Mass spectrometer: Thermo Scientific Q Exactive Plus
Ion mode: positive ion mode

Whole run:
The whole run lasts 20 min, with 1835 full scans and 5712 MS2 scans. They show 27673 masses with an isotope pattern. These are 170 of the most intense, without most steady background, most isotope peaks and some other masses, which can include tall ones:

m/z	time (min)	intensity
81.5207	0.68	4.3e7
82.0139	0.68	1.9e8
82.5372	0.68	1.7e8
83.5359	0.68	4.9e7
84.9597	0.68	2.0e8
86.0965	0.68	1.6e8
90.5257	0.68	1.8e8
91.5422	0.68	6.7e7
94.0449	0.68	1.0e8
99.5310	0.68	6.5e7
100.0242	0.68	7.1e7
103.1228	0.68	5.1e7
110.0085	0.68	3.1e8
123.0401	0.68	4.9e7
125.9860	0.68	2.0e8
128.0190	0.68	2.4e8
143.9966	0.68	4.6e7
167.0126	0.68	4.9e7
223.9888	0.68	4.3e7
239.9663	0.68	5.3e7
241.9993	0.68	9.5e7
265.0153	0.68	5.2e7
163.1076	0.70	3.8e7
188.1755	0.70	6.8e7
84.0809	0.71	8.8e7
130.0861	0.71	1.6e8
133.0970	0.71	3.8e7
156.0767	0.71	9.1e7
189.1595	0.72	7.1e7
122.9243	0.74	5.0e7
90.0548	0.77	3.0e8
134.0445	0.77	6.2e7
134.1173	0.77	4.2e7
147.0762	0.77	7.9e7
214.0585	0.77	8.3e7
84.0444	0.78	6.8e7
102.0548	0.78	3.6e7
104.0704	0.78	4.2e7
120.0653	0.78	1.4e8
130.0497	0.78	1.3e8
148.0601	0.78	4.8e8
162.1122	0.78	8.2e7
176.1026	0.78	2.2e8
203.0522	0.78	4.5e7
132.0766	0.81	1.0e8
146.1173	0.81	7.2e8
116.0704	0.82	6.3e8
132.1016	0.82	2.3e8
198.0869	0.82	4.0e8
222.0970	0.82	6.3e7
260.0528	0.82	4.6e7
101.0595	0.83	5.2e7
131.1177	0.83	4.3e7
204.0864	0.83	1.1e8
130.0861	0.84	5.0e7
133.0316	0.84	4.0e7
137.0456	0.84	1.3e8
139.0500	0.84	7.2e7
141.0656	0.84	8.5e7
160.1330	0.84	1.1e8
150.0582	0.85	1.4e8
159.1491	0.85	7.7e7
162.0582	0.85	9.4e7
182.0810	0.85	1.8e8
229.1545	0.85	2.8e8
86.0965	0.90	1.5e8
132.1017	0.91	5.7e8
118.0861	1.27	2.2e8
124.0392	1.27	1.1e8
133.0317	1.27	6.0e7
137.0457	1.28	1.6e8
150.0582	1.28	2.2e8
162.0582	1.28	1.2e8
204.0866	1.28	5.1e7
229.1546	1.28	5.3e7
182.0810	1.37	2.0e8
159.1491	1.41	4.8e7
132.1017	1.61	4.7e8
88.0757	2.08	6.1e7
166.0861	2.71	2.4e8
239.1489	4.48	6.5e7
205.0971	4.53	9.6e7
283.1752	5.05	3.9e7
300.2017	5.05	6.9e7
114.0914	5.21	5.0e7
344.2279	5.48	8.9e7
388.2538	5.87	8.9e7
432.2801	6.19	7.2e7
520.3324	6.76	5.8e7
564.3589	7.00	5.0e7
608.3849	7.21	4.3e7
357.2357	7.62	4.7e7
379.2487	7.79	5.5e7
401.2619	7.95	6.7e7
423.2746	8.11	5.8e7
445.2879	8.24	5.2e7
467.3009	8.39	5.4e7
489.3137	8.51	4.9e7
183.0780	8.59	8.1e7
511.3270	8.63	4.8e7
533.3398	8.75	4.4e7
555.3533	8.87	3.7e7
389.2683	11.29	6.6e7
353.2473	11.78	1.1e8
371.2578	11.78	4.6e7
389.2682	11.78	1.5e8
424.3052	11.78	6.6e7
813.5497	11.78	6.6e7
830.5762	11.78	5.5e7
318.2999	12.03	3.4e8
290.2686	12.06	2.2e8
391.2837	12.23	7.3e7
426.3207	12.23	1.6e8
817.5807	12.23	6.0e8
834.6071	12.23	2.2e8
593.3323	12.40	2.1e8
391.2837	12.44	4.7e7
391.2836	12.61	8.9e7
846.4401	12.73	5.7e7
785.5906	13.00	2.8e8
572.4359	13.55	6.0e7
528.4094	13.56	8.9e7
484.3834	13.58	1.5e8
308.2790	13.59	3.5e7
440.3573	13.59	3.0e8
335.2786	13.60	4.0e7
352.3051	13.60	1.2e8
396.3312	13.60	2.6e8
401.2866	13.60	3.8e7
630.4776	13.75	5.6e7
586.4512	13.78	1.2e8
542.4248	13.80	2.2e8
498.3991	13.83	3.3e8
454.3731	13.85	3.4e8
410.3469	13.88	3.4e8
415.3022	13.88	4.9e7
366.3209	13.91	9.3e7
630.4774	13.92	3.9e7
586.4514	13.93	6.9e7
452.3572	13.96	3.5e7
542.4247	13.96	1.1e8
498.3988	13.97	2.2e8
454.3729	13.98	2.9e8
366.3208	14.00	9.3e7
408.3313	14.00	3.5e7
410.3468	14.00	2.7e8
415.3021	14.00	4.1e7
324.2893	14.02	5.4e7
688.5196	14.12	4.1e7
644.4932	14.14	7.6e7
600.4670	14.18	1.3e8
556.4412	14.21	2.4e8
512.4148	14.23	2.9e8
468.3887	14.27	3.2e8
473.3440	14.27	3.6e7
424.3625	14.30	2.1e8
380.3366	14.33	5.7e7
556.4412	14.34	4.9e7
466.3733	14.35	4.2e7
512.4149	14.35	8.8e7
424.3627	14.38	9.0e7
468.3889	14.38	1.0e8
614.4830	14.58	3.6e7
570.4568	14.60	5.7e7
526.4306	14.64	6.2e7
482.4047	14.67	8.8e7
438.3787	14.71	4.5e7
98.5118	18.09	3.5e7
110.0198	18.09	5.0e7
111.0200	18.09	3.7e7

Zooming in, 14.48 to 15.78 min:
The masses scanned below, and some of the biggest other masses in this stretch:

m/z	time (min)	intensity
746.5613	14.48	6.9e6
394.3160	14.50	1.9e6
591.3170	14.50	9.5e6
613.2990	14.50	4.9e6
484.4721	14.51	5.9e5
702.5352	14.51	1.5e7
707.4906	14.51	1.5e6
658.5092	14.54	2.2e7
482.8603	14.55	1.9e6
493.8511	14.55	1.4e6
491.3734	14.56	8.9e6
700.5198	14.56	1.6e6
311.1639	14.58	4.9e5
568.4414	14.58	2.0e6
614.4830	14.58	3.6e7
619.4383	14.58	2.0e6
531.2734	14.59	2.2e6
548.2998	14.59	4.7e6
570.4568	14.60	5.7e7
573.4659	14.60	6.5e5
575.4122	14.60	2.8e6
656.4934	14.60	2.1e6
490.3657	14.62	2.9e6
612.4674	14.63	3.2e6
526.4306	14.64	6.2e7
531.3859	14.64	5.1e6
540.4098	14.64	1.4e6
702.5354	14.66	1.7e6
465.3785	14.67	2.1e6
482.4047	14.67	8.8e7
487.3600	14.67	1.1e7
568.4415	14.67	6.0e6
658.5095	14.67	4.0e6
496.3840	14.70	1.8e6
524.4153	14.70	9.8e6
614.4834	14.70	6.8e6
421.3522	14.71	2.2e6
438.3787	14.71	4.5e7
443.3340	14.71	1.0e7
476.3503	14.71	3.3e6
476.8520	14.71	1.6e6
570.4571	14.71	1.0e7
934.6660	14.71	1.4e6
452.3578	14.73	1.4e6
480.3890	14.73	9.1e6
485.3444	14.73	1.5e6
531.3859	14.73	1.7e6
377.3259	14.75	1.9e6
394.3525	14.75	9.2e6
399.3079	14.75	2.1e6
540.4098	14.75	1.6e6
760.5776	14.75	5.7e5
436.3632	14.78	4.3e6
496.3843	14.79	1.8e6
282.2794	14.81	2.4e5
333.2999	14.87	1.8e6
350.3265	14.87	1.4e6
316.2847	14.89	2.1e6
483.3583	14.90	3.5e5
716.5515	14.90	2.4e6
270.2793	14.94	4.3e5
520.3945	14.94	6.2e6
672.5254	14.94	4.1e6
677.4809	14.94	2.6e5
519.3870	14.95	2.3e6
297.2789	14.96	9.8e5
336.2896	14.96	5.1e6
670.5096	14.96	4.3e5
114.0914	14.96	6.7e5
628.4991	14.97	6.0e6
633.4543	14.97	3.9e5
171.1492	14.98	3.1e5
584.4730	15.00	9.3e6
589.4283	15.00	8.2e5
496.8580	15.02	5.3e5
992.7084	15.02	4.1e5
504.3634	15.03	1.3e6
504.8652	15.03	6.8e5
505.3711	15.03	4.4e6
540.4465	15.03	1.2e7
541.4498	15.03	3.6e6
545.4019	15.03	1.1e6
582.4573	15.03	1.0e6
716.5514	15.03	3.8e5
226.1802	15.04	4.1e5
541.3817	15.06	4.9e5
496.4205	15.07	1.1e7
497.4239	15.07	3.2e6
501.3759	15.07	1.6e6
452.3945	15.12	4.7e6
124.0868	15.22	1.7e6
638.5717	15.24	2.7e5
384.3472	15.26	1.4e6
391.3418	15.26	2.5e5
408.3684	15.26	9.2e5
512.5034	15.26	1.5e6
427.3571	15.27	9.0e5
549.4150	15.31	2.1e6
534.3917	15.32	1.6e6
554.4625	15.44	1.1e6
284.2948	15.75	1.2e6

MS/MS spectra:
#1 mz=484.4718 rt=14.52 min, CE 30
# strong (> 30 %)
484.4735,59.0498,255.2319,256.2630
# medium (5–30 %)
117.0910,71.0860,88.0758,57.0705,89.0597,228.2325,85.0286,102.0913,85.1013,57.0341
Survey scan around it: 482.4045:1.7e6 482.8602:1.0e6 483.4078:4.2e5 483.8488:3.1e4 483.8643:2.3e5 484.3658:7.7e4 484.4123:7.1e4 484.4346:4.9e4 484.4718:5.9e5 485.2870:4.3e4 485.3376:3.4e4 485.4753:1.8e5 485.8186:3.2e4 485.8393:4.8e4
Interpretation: Tentative composition C30H62NO3+.
Peak assignments: 57.0341 C3H5O+ | 57.0705 C4H9+ | 59.0498 C3H7O+ | 71.0860 C5H11+ | 85.0286 C4H5O2+ | 85.1013 C6H13+ | 88.0758 C4H10NO+ | 102.0913 C5H12NO+ | 117.0910 C6H13O2+ | 228.2325 C14H30NO+ | 255.2319 C16H31O2+ | 256.2630 C16H34NO+ | 484.4735 C30H62NO3+ (precursor)

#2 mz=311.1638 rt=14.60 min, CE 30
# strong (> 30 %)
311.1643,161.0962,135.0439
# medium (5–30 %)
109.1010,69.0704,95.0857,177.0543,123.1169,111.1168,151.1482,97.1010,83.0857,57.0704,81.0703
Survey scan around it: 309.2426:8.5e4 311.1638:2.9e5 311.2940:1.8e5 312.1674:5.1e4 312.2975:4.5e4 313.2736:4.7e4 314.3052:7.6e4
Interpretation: The ion is C20H23O3+. Likely class: Linear 1,3-diarylpropanoids.
Peak assignments: 57.0704 C4H9+ | 69.0704 C5H9+ | 81.0703 C6H9+ | 83.0857 C6H11+ | 95.0857 C7H11+ | 97.1010 C7H13+ | 109.1010 C8H13+ | 111.1168 C8H15+ | 123.1169 C9H15+ | 135.0439 C8H7O2+ | 161.0962 C11H13O+ | 177.0543 C10H9O3+ | 311.1643 C20H23O3+ (precursor)

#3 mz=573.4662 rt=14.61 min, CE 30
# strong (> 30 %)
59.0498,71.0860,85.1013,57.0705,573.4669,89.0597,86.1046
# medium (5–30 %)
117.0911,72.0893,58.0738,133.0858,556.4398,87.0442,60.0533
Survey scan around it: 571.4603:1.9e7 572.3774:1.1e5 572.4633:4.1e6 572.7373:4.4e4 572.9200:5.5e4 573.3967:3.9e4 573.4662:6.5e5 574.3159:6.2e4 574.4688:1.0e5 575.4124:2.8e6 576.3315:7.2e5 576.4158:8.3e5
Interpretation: The ion is C28H65N2O9+. Another ion of the same compound would help confirm this.
Peak assignments: 57.0705 C4H9+ | 59.0498 C3H7O+ | 71.0860 C5H11+ | 85.1013 C6H13+ | 87.0442 C4H7O2+ | 89.0597 C4H9O2+ | 117.0911 C6H13O2+ | 573.4669 C28H65N2O9+ (precursor)

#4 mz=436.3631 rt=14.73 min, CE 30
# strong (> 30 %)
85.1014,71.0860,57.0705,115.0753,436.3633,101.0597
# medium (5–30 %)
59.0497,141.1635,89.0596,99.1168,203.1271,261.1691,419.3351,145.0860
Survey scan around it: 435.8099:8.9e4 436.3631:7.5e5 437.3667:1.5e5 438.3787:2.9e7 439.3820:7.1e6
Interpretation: C23H50NO6+; most likely C23H46O6 as [M+NH4]+. No structure assigned.
Peak assignments: 57.0705 C4H9+ | 59.0497 C3H7O+ | 71.0860 C5H11+ | 85.1014 C6H13+ | 99.1168 C7H15+ | 101.0597 C5H9O2+ | 115.0753 C6H11O2+ | 141.1635 C10H21+ | 145.0860 C7H13O3+ | 203.1271 C10H19O4+ | 419.3351 C23H47O6+ (loss of NH3) | 436.3633 C23H50NO6+ (precursor)

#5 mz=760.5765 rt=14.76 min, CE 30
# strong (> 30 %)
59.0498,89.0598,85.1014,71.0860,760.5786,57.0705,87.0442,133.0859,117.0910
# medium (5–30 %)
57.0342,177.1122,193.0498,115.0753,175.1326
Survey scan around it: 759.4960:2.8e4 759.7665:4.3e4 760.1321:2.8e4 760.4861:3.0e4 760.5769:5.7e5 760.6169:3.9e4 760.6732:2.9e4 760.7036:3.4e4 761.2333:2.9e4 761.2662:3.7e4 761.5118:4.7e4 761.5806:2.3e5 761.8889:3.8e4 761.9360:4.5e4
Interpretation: C38H82NO13+; most likely C38H78O13 as [M+NH4]+. No structure assigned. Likely class: Organooxygen compounds.
Candidates for C38H78O13 [M+NH4]+, with the chance of each: CCCCCCCCCCOCC(C)OCC(C)OCC(C)OCC(C)OCCOCCOCCOCCOCCOCCOCCOCCO (in silico) (21%) | none of these (79%)
Peak assignments: 57.0342 C3H5O+ | 57.0705 C4H9+ | 59.0498 C3H7O+ | 71.0860 C5H11+ | 85.1014 C6H13+ | 87.0442 C4H7O2+ | 89.0598 C4H9O2+ | 115.0753 C6H11O2+ | 117.0910 C6H13O2+ | 175.1326 C9H19O3+ | 177.1122 C8H17O4+ | 193.0498 C10H9O4+ | 760.5786 C38H82NO13+ (precursor)

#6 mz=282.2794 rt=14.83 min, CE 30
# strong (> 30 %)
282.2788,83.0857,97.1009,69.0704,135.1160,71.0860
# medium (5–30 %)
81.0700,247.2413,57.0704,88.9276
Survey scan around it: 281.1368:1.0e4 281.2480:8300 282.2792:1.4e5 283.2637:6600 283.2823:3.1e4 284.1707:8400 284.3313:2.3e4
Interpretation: The ion is C18H36NO+. Likely class: Fatty Acyls.
Peak assignments: 57.0704 C4H9+ | 69.0704 C5H9+ | 71.0860 C5H11+ | 81.0700 C6H9+ | 83.0857 C6H11+ | 97.1009 C7H13+ | 135.1160 C10H15+ | 247.2413 C18H31+ (loss of H2O + NH3) | 282.2788 C18H36NO+ (precursor)

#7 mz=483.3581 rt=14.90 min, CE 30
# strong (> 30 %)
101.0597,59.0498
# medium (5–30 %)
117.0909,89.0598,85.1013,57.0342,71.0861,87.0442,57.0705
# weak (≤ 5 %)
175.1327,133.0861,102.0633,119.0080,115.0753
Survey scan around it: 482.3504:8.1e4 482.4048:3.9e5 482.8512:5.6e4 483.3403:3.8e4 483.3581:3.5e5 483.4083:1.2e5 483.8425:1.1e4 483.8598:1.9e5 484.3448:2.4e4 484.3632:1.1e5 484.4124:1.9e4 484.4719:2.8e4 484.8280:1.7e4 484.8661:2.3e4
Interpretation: Tentative formulas, best first: C28H52O4P+, score 0.08. By mass alone: 117.0909 C6H13O2+, 101.0597 C5H9O2+, 89.0598 C4H9O2+, 87.0442 C4H7O2+, 85.1013 C6H13+, 71.0861 C5H11+, 59.0498 C3H7O+, 57.0705 C4H9+. The spectrum may be mixed.

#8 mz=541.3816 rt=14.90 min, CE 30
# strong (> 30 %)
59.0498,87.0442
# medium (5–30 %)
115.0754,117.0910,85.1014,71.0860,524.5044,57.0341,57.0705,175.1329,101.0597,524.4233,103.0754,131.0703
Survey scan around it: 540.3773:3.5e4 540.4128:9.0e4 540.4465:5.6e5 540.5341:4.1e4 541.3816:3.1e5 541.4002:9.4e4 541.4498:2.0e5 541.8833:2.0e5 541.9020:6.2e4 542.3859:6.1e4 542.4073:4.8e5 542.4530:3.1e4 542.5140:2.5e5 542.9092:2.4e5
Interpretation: Tentative formulas, best first: C24H53N4O9+, score 0.39. By mass alone: 131.0703 C6H11O3+, 117.0910 C6H13O2+, 115.0754 C6H11O2+, 103.0754 C5H11O2+, 101.0597 C5H9O2+, 87.0442 C4H7O2+, 85.1014 C6H13+, 71.0860 C5H11+, 59.0498 C3H7O+, 57.0705 C4H9+, 57.0341 C3H5O+. The spectrum may be mixed.

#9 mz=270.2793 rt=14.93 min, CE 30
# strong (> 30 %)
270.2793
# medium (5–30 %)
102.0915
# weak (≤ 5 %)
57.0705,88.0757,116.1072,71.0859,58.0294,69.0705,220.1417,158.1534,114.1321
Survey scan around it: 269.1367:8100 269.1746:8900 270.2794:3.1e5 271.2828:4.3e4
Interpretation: [M+H]+ of C17H35NO; a weak lead is Heptadecanamide, CCCCCCCCCCCCCCCCC(N)=O or something close to it. Likely class: Fatty Acyls.
Peak assignments: 57.0705 C4H9+ | 58.0294 C2H4NO+ | 69.0705 C5H9+ | 71.0859 C5H11+ | 88.0757 C4H10NO+ | 102.0915 C5H12NO+ | 116.1072 C6H14NO+ | 158.1534 C9H20NO+ | 270.2793 C17H36NO+ (precursor)

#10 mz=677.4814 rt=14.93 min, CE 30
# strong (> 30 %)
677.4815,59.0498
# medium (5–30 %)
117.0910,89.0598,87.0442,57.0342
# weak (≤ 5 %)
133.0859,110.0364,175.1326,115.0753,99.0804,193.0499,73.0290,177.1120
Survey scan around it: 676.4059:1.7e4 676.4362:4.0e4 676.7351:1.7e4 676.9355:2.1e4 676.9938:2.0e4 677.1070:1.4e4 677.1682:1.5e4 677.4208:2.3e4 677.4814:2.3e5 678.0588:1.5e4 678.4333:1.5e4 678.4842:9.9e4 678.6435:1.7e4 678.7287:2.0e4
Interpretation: C34H70NaO11+; most likely C34H70O11 as [M+Na]+. No structure assigned. Another ion of the same compound would help confirm this.
Peak assignments: 57.0342 C3H5O+ | 59.0498 C3H7O+ | 73.0290 C3H5O2+ | 87.0442 C4H7O2+ | 89.0598 C4H9O2+ | 99.0804 C6H11O+ | 110.0364 C6H6O2+• | 115.0753 C6H11O2+ | 117.0910 C6H13O2+ | 175.1326 C9H19O3+ | 177.1120 C8H17O4+ | 193.0499 C10H9O4+ | 677.4815 C34H70NaO11+ (precursor)

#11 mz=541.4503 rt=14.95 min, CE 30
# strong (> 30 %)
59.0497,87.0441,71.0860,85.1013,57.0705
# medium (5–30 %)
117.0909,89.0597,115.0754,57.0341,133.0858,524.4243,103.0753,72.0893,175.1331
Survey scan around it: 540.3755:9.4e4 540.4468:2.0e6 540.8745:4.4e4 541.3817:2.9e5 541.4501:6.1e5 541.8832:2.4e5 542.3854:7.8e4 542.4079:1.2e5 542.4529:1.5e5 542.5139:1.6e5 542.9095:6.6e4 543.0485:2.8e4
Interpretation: C28H62NO8+; most likely C28H58O8 as [M+NH4]+. No structure assigned. Likely class: Organooxygen compounds. What was isolated is the M+1 isotope of that ion. The spectrum may be mixed.

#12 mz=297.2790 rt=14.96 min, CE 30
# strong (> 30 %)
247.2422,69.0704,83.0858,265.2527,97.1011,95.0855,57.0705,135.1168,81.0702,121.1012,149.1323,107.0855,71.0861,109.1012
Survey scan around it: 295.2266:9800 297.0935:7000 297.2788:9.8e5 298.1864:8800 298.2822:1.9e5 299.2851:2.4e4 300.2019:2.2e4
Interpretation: A weak lead: FA 18:1 methyl ester, C19H36O2, [M+H]+.
Peak assignments: 57.0705 C4H9+ | 69.0704 C5H9+ | 71.0861 C5H11+ | 81.0702 C6H9+ | 83.0858 C6H11+ | 95.0855 C7H11+ | 97.1011 C7H13+ | 107.0855 C8H11+ | 109.1012 C8H13+ | 121.1012 C9H13+ | 135.1168 C10H15+ | 149.1323 C11H17+ | 247.2422 C18H31+ | 265.2527 C18H33O+ (loss of CH4O)

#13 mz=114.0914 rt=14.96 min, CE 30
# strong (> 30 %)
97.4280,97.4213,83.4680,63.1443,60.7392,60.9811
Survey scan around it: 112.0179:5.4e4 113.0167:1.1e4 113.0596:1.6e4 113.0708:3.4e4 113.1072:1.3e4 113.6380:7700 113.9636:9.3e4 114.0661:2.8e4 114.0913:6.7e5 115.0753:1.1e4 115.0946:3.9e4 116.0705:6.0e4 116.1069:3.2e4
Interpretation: Tentative composition C6H12NO+. This scan alone may not settle the call. Much of the strong signal is not assigned to this ion.

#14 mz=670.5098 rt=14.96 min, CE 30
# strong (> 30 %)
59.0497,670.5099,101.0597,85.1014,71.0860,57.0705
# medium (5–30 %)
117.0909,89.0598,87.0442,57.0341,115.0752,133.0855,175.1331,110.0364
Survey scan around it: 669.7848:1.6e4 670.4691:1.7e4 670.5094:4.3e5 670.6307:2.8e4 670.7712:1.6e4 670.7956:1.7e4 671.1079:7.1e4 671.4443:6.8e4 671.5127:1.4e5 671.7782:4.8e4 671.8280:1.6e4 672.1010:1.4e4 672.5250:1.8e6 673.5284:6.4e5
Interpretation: C34H72NO11+; most likely C34H68O11 as [M+NH4]+. No structure assigned.
Peak assignments: 57.0341 C3H5O+ | 57.0705 C4H9+ | 59.0497 C3H7O+ | 71.0860 C5H11+ | 85.1014 C6H13+ | 87.0442 C4H7O2+ | 89.0598 C4H9O2+ | 101.0597 C5H9O2+ | 115.0752 C6H11O2+ | 117.0909 C6H13O2+ | 175.1331 C9H19O3+ | 670.5099 C34H72NO11+ (precursor)

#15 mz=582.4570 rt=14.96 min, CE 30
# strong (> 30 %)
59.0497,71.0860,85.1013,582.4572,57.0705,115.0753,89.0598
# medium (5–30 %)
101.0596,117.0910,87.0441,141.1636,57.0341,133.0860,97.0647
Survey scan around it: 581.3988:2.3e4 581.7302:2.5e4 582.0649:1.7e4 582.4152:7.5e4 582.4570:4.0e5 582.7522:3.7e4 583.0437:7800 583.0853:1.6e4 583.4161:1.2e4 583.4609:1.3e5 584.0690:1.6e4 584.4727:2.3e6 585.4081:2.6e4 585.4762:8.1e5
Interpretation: C30H64NO9+; most likely C30H60O9 as [M+NH4]+. No structure assigned.
Peak assignments: 57.0341 C3H5O+ | 57.0705 C4H9+ | 59.0497 C3H7O+ | 71.0860 C5H11+ | 85.1013 C6H13+ | 87.0441 C4H7O2+ | 89.0598 C4H9O2+ | 97.0647 C6H9O+ | 101.0596 C5H9O2+ | 115.0753 C6H11O2+ | 117.0910 C6H13O2+ | 141.1636 C10H21+ | 582.4572 C30H64NO9+ (precursor)

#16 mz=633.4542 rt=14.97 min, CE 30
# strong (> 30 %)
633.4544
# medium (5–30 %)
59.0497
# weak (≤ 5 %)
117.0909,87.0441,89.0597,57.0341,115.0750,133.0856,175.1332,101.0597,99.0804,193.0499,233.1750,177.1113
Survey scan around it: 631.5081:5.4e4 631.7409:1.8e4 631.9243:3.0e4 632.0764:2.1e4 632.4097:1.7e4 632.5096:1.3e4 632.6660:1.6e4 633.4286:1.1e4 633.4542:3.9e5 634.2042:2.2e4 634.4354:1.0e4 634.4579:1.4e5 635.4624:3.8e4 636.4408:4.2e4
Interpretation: C32H66NaO10+; most likely C32H66O10 as [M+Na]+. No structure assigned. Likely class: Organooxygen compounds. Another ion of the same compound would help confirm this.
Peak assignments: 57.0341 C3H5O+ | 59.0497 C3H7O+ | 87.0441 C4H7O2+ | 89.0597 C4H9O2+ | 99.0804 C6H11O+ | 101.0597 C5H9O2+ | 115.0750 C6H11O2+ | 117.0909 C6H13O2+ | 175.1332 C9H19O3+ | 177.1113 C8H17O4+ | 193.0499 C10H9O4+ | 233.1750 C12H25O4+ | 633.4544 C32H66NaO10+ (precursor)

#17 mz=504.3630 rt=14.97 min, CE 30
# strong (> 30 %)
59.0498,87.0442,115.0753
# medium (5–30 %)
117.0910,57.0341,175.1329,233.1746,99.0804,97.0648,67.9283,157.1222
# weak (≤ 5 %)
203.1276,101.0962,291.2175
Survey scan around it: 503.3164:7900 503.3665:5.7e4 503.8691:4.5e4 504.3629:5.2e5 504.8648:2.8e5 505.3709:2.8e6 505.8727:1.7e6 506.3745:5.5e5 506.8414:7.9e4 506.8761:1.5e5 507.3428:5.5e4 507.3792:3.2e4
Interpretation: By mass alone: 157.1222 C9H17O2+, 117.0910 C6H13O2+, 115.0753 C6H11O2+, 99.0804 C6H11O+, 97.0648 C6H9O+, 87.0442 C4H7O2+, 59.0498 C3H7O+, 57.0341 C3H5O+.

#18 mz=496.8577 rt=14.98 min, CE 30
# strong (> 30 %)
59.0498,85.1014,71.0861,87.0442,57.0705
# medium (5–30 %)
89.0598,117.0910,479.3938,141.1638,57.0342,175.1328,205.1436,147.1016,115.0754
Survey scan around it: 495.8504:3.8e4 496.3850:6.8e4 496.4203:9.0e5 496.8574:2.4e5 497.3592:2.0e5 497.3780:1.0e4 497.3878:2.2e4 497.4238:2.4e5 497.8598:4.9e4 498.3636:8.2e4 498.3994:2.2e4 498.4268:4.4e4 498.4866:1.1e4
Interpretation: By mass alone: 147.1016 C7H15O3+, 141.1638 C10H21+, 117.0910 C6H13O2+, 115.0754 C6H11O2+, 89.0598 C4H9O2+, 87.0442 C4H7O2+, 85.1014 C6H13+, 71.0861 C5H11+, 59.0498 C3H7O+, 57.0705 C4H9+. Commonly read as 89.0598 (polyethylene glycol unit), though other structures fit. The spectrum may be mixed.

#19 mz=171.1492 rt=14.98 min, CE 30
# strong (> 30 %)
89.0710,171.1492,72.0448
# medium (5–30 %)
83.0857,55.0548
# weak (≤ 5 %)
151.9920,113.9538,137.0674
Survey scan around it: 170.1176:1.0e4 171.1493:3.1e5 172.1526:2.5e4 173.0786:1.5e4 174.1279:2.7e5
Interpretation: C9H19N2O+; most likely C9H18N2O as [M+H]+. No structure assigned.
Candidates for C9H18N2O [M+H]+, with the chance of each: 3-Cyclohexyl-1,1-dimethylurea, CN(C)C(=O)NC1CCCCC1 (28%) | none of these (72%)
Peak assignments: 55.0548 C4H7+ | 72.0448 C3H6NO+ (loss of C6H13N) | 83.0857 C6H11+ (loss of C3H8N2O) | 89.0710 C3H9N2O+ (loss of C6H10) | 171.1492 C9H19N2O+ (precursor)

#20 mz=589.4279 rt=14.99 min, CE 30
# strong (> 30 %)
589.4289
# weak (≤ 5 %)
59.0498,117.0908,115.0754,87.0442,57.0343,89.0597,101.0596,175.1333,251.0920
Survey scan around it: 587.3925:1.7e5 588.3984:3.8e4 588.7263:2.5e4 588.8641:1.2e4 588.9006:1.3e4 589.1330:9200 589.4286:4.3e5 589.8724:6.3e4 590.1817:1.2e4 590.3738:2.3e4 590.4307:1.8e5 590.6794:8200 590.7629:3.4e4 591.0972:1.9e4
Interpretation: C30H62NaO9+; most likely C30H62O9 as [M+Na]+. No structure assigned. Likely class: Organooxygen compounds. Another ion of the same compound would help confirm this.
Peak assignments: 57.0343 C3H5O+ | 59.0498 C3H7O+ | 87.0442 C4H7O2+ | 89.0597 C4H9O2+ | 101.0596 C5H9O2+ | 115.0754 C6H11O2+ | 117.0908 C6H13O2+ | 175.1333 C9H19O3+ | 589.4289 C30H62NaO9+ (precursor)

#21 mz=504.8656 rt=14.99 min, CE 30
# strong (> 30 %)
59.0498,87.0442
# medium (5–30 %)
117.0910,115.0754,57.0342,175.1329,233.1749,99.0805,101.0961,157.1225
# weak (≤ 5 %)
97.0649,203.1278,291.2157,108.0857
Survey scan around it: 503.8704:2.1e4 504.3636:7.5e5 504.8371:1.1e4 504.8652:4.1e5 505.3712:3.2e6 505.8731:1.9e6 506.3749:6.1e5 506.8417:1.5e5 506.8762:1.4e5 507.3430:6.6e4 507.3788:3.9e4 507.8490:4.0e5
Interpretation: By mass alone: 157.1225 C9H17O2+, 117.0910 C6H13O2+, 115.0754 C6H11O2+, 101.0961 C6H13O+, 99.0805 C6H11O+, 87.0442 C4H7O2+, 59.0498 C3H7O+, 57.0342 C3H5O+. The spectrum may be mixed.

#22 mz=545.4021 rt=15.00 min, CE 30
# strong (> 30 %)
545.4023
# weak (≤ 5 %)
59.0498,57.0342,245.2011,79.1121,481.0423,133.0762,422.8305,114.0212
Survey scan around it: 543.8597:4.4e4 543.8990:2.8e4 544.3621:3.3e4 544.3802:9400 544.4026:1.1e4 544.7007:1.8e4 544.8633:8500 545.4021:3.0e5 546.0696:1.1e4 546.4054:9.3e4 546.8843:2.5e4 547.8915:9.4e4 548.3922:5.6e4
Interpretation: The ion is C28H58NaO8+. Another ion of the same compound would help confirm this.

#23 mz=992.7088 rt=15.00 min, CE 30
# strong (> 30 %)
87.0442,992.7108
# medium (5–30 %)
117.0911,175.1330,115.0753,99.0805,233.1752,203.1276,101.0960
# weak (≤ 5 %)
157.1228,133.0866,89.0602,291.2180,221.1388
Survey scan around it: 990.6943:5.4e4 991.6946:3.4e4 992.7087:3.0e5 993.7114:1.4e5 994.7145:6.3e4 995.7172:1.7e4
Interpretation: By mass alone: 117.0911 C6H13O2+, 115.0753 C6H11O2+, 101.0960 C6H13O+, 99.0805 C6H11O+, 87.0442 C4H7O2+.

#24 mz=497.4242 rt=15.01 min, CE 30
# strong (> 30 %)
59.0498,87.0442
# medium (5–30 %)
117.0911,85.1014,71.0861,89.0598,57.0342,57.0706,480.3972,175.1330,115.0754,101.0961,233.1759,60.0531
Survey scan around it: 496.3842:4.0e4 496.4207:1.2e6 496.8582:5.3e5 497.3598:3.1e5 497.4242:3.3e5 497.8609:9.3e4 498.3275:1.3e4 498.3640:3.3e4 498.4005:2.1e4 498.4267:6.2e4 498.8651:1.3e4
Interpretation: C26H58NO7+; most likely C26H54O7 as [M+NH4]+. No structure assigned. What was isolated is the M+1 isotope of that ion. The spectrum may be mixed.

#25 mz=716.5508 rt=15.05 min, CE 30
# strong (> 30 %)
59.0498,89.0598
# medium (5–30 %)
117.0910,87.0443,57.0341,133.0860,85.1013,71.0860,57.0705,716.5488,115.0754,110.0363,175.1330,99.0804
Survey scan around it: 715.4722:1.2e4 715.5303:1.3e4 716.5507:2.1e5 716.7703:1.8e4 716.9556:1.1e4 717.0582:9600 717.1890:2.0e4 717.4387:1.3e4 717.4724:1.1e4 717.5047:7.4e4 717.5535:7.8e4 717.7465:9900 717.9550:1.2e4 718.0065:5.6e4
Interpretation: C36H78NO12+; most likely C36H74O12 as [M+NH4]+. No structure assigned.
Candidates for C36H74O12 [M+NH4]+, with the chance of each: CCCCCCCCCCOCC(C)OCC(C)OCC(C)OCC(C)OCCOCCOCCOCCOCCOCCOCCO (in silico) (15%) | none of these (85%)
Peak assignments: 57.0341 C3H5O+ | 57.0705 C4H9+ | 59.0498 C3H7O+ | 71.0860 C5H11+ | 85.1013 C6H13+ | 87.0443 C4H7O2+ | 89.0598 C4H9O2+ | 99.0804 C6H11O+ | 115.0754 C6H11O2+ | 117.0910 C6H13O2+ | 175.1330 C9H19O3+ | 716.5488 C36H78NO12+ (precursor)

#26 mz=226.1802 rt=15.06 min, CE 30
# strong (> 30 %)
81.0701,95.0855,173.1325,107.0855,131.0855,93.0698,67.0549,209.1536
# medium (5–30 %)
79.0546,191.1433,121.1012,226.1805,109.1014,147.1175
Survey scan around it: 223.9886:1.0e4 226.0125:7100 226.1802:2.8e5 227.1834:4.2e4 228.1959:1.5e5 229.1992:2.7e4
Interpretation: The ion is C13H24NO2+.
Peak assignments: 67.0549 C5H7+ | 79.0546 C6H7+ | 81.0701 C6H9+ | 93.0698 C7H9+ | 95.0855 C7H11+ | 107.0855 C8H11+ | 109.1014 C8H13+ | 121.1012 C9H13+ | 131.0855 C10H11+ | 147.1175 C11H15+ | 173.1325 C13H17+ (loss of 2 H2O + NH3) | 191.1433 C13H19O+ (loss of H2O + NH3) | 209.1536 C13H21O2+ (loss of NH3) | 226.1805 C13H24NO2+ (precursor)

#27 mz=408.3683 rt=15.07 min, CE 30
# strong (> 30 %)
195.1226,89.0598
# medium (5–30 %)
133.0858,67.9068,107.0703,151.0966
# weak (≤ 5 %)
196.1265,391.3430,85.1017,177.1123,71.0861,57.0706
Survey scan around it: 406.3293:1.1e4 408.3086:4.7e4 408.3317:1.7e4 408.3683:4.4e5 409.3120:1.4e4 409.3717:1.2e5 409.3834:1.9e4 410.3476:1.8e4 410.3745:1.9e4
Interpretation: [M+NH4]+ of C22H46O5; a weak lead is 2-[2-[2-(2-tetradecoxyethoxy)ethoxy]ethoxy]ethanol, CCCCCCCCCCCCCCOCCOCCOCCOCCO or something close to it. Likely class: Organooxygen compounds.
Peak assignments: 107.0703 C4H11O3+ | 151.0966 C6H15O4+ | 195.1226 C8H19O5+ | 391.3430 C22H47O5+ (loss of NH3)

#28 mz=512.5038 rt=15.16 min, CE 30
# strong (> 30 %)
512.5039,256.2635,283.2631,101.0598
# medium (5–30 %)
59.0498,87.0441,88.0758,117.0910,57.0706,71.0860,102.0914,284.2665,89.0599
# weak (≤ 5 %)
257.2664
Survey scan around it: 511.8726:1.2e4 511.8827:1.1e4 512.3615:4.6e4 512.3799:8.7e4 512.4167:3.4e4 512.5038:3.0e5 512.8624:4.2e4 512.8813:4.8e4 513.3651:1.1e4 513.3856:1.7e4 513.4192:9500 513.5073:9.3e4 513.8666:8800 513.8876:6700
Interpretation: Tentative composition C32H66NO3+.
Peak assignments: 57.0706 C4H9+ | 59.0498 C3H7O+ | 71.0860 C5H11+ | 87.0441 C4H7O2+ | 88.0758 C4H10NO+ | 101.0598 C5H9O2+ | 102.0914 C5H12NO+ | 117.0910 C6H13O2+ | 256.2635 C16H34NO+ | 283.2631 C18H35O2+ | 512.5039 C32H66NO3+ (precursor)

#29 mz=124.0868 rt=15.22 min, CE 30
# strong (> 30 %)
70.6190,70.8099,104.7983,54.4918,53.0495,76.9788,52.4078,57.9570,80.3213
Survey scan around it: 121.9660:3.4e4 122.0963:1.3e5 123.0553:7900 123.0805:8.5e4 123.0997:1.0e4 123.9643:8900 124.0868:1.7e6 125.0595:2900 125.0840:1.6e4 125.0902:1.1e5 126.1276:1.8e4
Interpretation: Tentative composition C6H10N3+. Much of the strong signal is not assigned to this ion.

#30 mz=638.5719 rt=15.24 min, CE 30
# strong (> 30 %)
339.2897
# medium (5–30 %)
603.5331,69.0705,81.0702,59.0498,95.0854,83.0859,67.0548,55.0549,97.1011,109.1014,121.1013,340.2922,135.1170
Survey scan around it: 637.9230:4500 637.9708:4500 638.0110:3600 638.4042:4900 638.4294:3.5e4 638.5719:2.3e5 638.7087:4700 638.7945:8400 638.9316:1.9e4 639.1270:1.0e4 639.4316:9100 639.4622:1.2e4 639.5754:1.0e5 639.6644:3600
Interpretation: diacylglycerol; DG 18:1_18:1; C39H72O5; [M+NH4]+.
Peak assignments: 55.0549 C4H7+ | 59.0498 C3H7O+ | 67.0548 C5H7+ | 69.0705 C5H9+ | 81.0702 C6H9+ | 83.0859 C6H11+ | 95.0854 C7H11+ | 97.1011 C7H13+ | 109.1014 C8H13+ | 121.1013 C9H13+ | 135.1170 C10H15+ | 339.2897 C21H39O3+ | 603.5331 C39H71O4+ (loss of H2O + NH3)

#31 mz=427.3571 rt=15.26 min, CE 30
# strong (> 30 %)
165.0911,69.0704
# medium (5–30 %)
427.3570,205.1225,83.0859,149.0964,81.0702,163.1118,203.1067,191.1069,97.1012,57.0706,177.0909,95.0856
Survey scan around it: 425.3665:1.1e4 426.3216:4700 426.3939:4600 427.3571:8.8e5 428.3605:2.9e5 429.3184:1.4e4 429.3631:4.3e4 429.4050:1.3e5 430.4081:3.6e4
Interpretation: C29H47O2+; most likely C29H46O2 as [M+H]+. No structure assigned. Likely class: Prenol lipids.
Candidates for C29H46O2 [M+H]+, with the chance of each: CC(C)=CCCC(C)=CCCC(C)CCCC1(C)CCc2c(C)c(O)c(C)c(C)c2O1 (49%) | none of these (51%)
Peak assignments: 57.0706 C4H9+ | 69.0704 C5H9+ | 81.0702 C6H9+ | 83.0859 C6H11+ | 95.0856 C7H11+ | 97.1012 C7H13+ | 149.0964 C10H13O+ | 163.1118 C11H15O+ | 165.0911 C10H13O2+ | 177.0909 C11H13O2+ | 191.1069 C12H15O2+ | 203.1067 C13H15O2+ | 205.1225 C13H17O2+ | 427.3570 C29H47O2+ (precursor)

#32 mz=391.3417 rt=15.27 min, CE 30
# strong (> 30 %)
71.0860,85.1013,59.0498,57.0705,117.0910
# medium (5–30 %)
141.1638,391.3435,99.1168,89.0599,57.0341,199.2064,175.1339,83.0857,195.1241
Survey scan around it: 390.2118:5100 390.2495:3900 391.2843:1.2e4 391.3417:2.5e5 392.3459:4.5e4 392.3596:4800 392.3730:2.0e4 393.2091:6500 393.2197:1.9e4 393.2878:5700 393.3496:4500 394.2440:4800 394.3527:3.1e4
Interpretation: This mass peaks at the same time as that of scan 27, and together they fit one molecule, C22H46O5, as [M+NH4]+ there and [M+H]+ here. From this scan alone: [M+H]+ of C22H46O5; a weak lead is CCCCCCCCCCOCC(C)OCC(C)OCC(C)OCC(C)O or something close to it. Likely class: Organooxygen compounds.
Peak assignments: 57.0341 C3H5O+ | 57.0705 C4H9+ | 59.0498 C3H7O+ | 71.0860 C5H11+ | 83.0857 C6H11+ | 85.1013 C6H13+ | 99.1168 C7H15+ | 117.0910 C6H13O2+ | 141.1638 C10H21+ | 199.2064 C13H27O+ | 391.3435 C22H47O5+ (precursor)

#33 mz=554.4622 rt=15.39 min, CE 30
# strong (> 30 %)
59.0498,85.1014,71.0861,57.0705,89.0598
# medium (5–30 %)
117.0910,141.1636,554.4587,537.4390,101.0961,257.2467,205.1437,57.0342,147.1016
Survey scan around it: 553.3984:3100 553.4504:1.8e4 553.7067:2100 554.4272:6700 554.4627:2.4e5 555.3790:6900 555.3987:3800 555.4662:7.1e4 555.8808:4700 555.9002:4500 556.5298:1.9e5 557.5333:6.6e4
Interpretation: C29H64NO8+; most likely C29H60O8 as [M+NH4]+. No structure assigned. Likely class: Organooxygen compounds.
Candidates for C29H60O8 [M+NH4]+, with the chance of each: CCCCCCCCCCCCOCC(C)OCC(C)OCC(C)OCCOCCOCCOCCO (10%) | CCCCCCCCCCOCC(C)OCC(C)OCC(C)OCC(C)OCC(C)OCCOCCO (in silico) (4%) | CCCCCCCCCCOCC(C)OCC(C)OCC(C)OCCOCCOCCOCCOCC (in silico) (3%) | none of these (83%)
Peak assignments: 57.0342 C3H5O+ | 57.0705 C4H9+ | 59.0498 C3H7O+ | 71.0861 C5H11+ | 85.1014 C6H13+ | 101.0961 C6H13O+ | 117.0910 C6H13O2+ | 141.1636 C10H21+ | 147.1016 C7H15O3+ | 205.1437 C10H21O4+ | 257.2467 C16H33O2+ | 554.4587 C29H64NO8+ (precursor)

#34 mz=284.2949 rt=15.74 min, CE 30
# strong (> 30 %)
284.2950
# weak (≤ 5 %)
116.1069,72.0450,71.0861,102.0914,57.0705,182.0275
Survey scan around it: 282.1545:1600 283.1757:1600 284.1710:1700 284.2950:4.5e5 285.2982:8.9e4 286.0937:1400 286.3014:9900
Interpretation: [M+H]+ of C18H37NO; a weak lead is N,N-dimethylhexadecanamide, CCCCCCCCCCCCCCCC(=O)N(C)C or something close to it. Likely class: Fatty Acyls.
Peak assignments: 57.0705 C4H9+ | 71.0861 C5H11+ | 72.0450 C3H6NO+ | 102.0914 C5H12NO+ | 116.1069 C6H14NO+ | 284.2950 C18H38NO+ (precursor)

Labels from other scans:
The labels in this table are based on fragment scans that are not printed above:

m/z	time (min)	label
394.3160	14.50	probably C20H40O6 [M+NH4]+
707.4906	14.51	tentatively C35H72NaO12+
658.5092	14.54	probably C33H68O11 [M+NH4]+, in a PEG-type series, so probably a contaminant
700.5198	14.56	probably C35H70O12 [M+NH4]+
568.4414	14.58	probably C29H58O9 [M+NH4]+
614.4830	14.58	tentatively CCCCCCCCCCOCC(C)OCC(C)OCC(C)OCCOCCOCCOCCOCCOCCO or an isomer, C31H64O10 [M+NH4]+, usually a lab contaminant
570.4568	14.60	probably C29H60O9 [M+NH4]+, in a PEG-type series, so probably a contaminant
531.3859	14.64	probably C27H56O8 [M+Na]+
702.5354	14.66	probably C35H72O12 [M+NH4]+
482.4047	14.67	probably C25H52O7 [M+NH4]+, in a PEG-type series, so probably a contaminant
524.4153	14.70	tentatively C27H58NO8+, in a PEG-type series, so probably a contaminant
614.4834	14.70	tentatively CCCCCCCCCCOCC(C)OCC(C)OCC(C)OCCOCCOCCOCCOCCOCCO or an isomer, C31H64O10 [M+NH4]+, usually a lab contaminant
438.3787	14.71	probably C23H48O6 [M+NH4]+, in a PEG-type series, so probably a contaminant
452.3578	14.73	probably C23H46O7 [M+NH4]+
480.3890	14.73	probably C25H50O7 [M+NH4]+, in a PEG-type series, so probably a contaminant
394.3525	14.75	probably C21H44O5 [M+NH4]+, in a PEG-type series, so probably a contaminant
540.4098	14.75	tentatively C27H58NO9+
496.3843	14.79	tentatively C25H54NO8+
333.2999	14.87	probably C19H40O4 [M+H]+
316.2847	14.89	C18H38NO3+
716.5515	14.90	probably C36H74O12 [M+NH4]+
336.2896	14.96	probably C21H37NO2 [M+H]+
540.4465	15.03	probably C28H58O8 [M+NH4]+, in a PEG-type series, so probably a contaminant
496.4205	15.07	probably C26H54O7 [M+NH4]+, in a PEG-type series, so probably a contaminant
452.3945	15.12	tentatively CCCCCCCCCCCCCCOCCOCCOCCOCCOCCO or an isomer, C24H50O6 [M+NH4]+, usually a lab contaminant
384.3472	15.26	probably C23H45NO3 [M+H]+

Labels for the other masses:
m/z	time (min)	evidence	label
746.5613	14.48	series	probably an ethoxylated polymer, in a series 44.026 Da apart in neutral mass
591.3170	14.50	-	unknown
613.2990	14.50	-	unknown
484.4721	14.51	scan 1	tentatively C30H62NO3+
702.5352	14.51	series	probably an ethoxylated polymer, in a series 44.026 Da apart in neutral mass
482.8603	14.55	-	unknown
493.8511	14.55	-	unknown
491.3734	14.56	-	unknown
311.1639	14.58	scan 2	C20H23O3+
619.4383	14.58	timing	probably [M+Na]+ of the molecule that gives 614.4830 (C31H64O10), usually a lab contaminant
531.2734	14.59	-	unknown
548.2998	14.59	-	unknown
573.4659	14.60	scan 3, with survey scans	probably an isotope peak of 570.4568, and not the ion that its scan alone suggests
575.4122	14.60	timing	probably [M+Na]+ of the molecule that gives 570.4568 (C29H60O9), in a PEG-type series, so probably a contaminant
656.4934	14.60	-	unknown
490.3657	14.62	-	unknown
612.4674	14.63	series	probably an ethoxylated polymer, in a series 44.026 Da apart in neutral mass
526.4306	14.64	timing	probably [M+NH4]+ of the molecule that gives 531.3859 (C27H56O8)
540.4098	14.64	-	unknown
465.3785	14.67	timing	probably [M+H]+ of the molecule that gives 482.4047 (C25H52O7), in a PEG-type series, so probably a contaminant
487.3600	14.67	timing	probably [M+Na]+ of the molecule that gives 482.4047 (C25H52O7), in a PEG-type series, so probably a contaminant
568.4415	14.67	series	probably an ethoxylated polymer, in a series 44.026 Da apart in neutral mass
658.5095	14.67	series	probably an ethoxylated polymer, in a series 44.026 Da apart in neutral mass
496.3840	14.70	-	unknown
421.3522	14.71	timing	probably [M+H]+ of the molecule that gives 438.3787 (C23H48O6), in a PEG-type series, so probably a contaminant
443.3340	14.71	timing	probably [M+Na]+ of the molecule that gives 438.3787 (C23H48O6), in a PEG-type series, so probably a contaminant
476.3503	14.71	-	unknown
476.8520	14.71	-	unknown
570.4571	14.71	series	probably an ethoxylated polymer, in a series 44.026 Da apart in neutral mass
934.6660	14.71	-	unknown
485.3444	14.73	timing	probably [M+Na]+ of the molecule that gives 480.3890 (C25H50O7), in a PEG-type series, so probably a contaminant
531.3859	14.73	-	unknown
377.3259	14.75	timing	probably [M+H]+ of the molecule that gives 394.3525 (C21H44O5), in a PEG-type series, so probably a contaminant
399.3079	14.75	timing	probably [M+Na]+ of the molecule that gives 394.3525 (C21H44O5), in a PEG-type series, so probably a contaminant
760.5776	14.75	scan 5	probably C38H78O13 [M+NH4]+
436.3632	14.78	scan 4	probably C23H46O6 [M+NH4]+, in a PEG-type series, so probably a contaminant
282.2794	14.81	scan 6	C18H36NO+
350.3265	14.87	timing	probably [M+NH4]+ of the molecule that gives 333.2999 (C19H40O4)
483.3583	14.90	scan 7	unknown
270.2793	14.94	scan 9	tentatively Heptadecanamide or an isomer, C17H35NO [M+H]+, usually a lab contaminant
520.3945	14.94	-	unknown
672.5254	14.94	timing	probably [M+NH4]+ of the molecule that gives 677.4809 (C34H70O11)
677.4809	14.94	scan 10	probably C34H70O11 [M+Na]+
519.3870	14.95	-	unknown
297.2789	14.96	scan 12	tentatively FA 18:1 methyl ester, C19H36O2 [M+H]+
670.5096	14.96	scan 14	probably C34H68O11 [M+NH4]+
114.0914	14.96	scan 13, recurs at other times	tentatively C6H12NO+ (the spectrum may be mixed) (perhaps background, or a peak's tail)
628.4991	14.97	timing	probably [M+NH4]+ of the molecule that gives 633.4543 (C32H66O10)
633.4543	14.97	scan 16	probably C32H66O10 [M+Na]+
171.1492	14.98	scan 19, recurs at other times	probably C9H18N2O [M+H]+ (perhaps background, or a peak's tail)
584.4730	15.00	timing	probably [M+NH4]+ of the molecule that gives 589.4283 (C30H62O9)
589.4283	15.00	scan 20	probably C30H62O9 [M+Na]+
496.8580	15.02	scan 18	unknown
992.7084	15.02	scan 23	unknown
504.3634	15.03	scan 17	unknown
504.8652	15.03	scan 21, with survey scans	probably an isotope peak of 504.3634
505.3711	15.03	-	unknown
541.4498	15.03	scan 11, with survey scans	probably an isotope peak of 540.4465
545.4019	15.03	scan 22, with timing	probably [M+Na]+ of the molecule that gives 540.4465 (C28H58O8), in a PEG-type series, so probably a contaminant
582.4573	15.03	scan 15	probably C30H60O9 [M+NH4]+
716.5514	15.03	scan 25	probably C36H74O12 [M+NH4]+
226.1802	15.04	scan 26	C13H24NO2+
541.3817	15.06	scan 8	unknown
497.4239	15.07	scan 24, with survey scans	probably an isotope peak of 496.4205
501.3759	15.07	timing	probably [M+Na]+ of the molecule that gives 496.4205 (C26H54O7), in a PEG-type series, so probably a contaminant
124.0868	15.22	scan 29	tentatively C6H10N3+ (the spectrum may be mixed)
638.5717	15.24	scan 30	DG 18:1_18:1, C39H72O5 [M+NH4]+
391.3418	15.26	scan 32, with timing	tentatively CCCCCCCCCCOCC(C)OCC(C)OCC(C)OCC(C)O or an isomer, C22H46O5 [M+H]+, usually a lab contaminant, though it may just be [M+H]+ of the molecule that gives 408.3684 (C22H46O5), usually a lab contaminant
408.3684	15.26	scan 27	tentatively 2-[2-[2-(2-tetradecoxyethoxy)ethoxy]ethoxy]ethanol or an isomer, C22H46O5 [M+NH4]+, usually a lab contaminant
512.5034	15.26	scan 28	tentatively C32H66NO3+
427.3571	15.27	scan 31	probably C29H46O2 [M+H]+
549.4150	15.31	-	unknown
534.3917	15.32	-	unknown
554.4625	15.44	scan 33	probably C29H60O8 [M+NH4]+
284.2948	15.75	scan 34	tentatively N,N-dimethylhexadecanamide or an isomer, C18H37NO [M+H]+, usually a lab contaminant

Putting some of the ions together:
- At 14.58 min, 2 masses probably come from one molecule, tentatively CCCCCCCCCCOCC(C)OCC(C)OCC(C)OCCOCCOCCOCCOCCOCCO or an isomer (C31H64O10), usually a lab contaminant: 614.4830 [M+NH4]+ and 619.4383 [M+Na]+.
- At 14.60 min, 2 masses probably come from one molecule, C29H60O9, in a PEG-type series, so probably a contaminant: 570.4568 [M+NH4]+ and 575.4122 [M+Na]+.
- At 14.64 min, 2 masses probably come from one molecule, C27H56O8: 531.3859 [M+Na]+ and 526.4306 [M+NH4]+.
- At 14.67 min, 3 masses probably come from one molecule, C25H52O7, in a PEG-type series, so probably a contaminant: 482.4047 [M+NH4]+, 465.3785 [M+H]+ and 487.3600 [M+Na]+.
- At 14.71 min, 3 masses probably come from one molecule, C23H48O6, in a PEG-type series, so probably a contaminant: 438.3787 [M+NH4]+, 421.3522 [M+H]+ and 443.3340 [M+Na]+.
- At 14.73 min, 2 masses probably come from one molecule, C25H50O7, in a PEG-type series, so probably a contaminant: 480.3890 [M+NH4]+ and 485.3444 [M+Na]+.
- At 14.75 min, 3 masses probably come from one molecule, C21H44O5, in a PEG-type series, so probably a contaminant: 394.3525 [M+NH4]+, 377.3259 [M+H]+ and 399.3079 [M+Na]+.
- At 14.87 min, 2 masses probably come from one molecule, C19H40O4: 333.2999 [M+H]+ and 350.3265 [M+NH4]+.
- At 14.94 min, 2 masses probably come from one molecule, C34H70O11: 677.4809 [M+Na]+ and 672.5254 [M+NH4]+.
- At 14.97 min, 2 masses probably come from one molecule, C32H66O10: 633.4543 [M+Na]+ and 628.4991 [M+NH4]+.
- At 15.00 min, 2 masses probably come from one molecule, C30H62O9: 589.4283 [M+Na]+ and 584.4730 [M+NH4]+.
- At 15.03 min, 2 masses probably come from one molecule, C28H58O8, in a PEG-type series, so probably a contaminant: 540.4465 [M+NH4]+ and 545.4019 [M+Na]+.
- At 15.07 min, 2 masses probably come from one molecule, C26H54O7, in a PEG-type series, so probably a contaminant: 496.4205 [M+NH4]+ and 501.3759 [M+Na]+.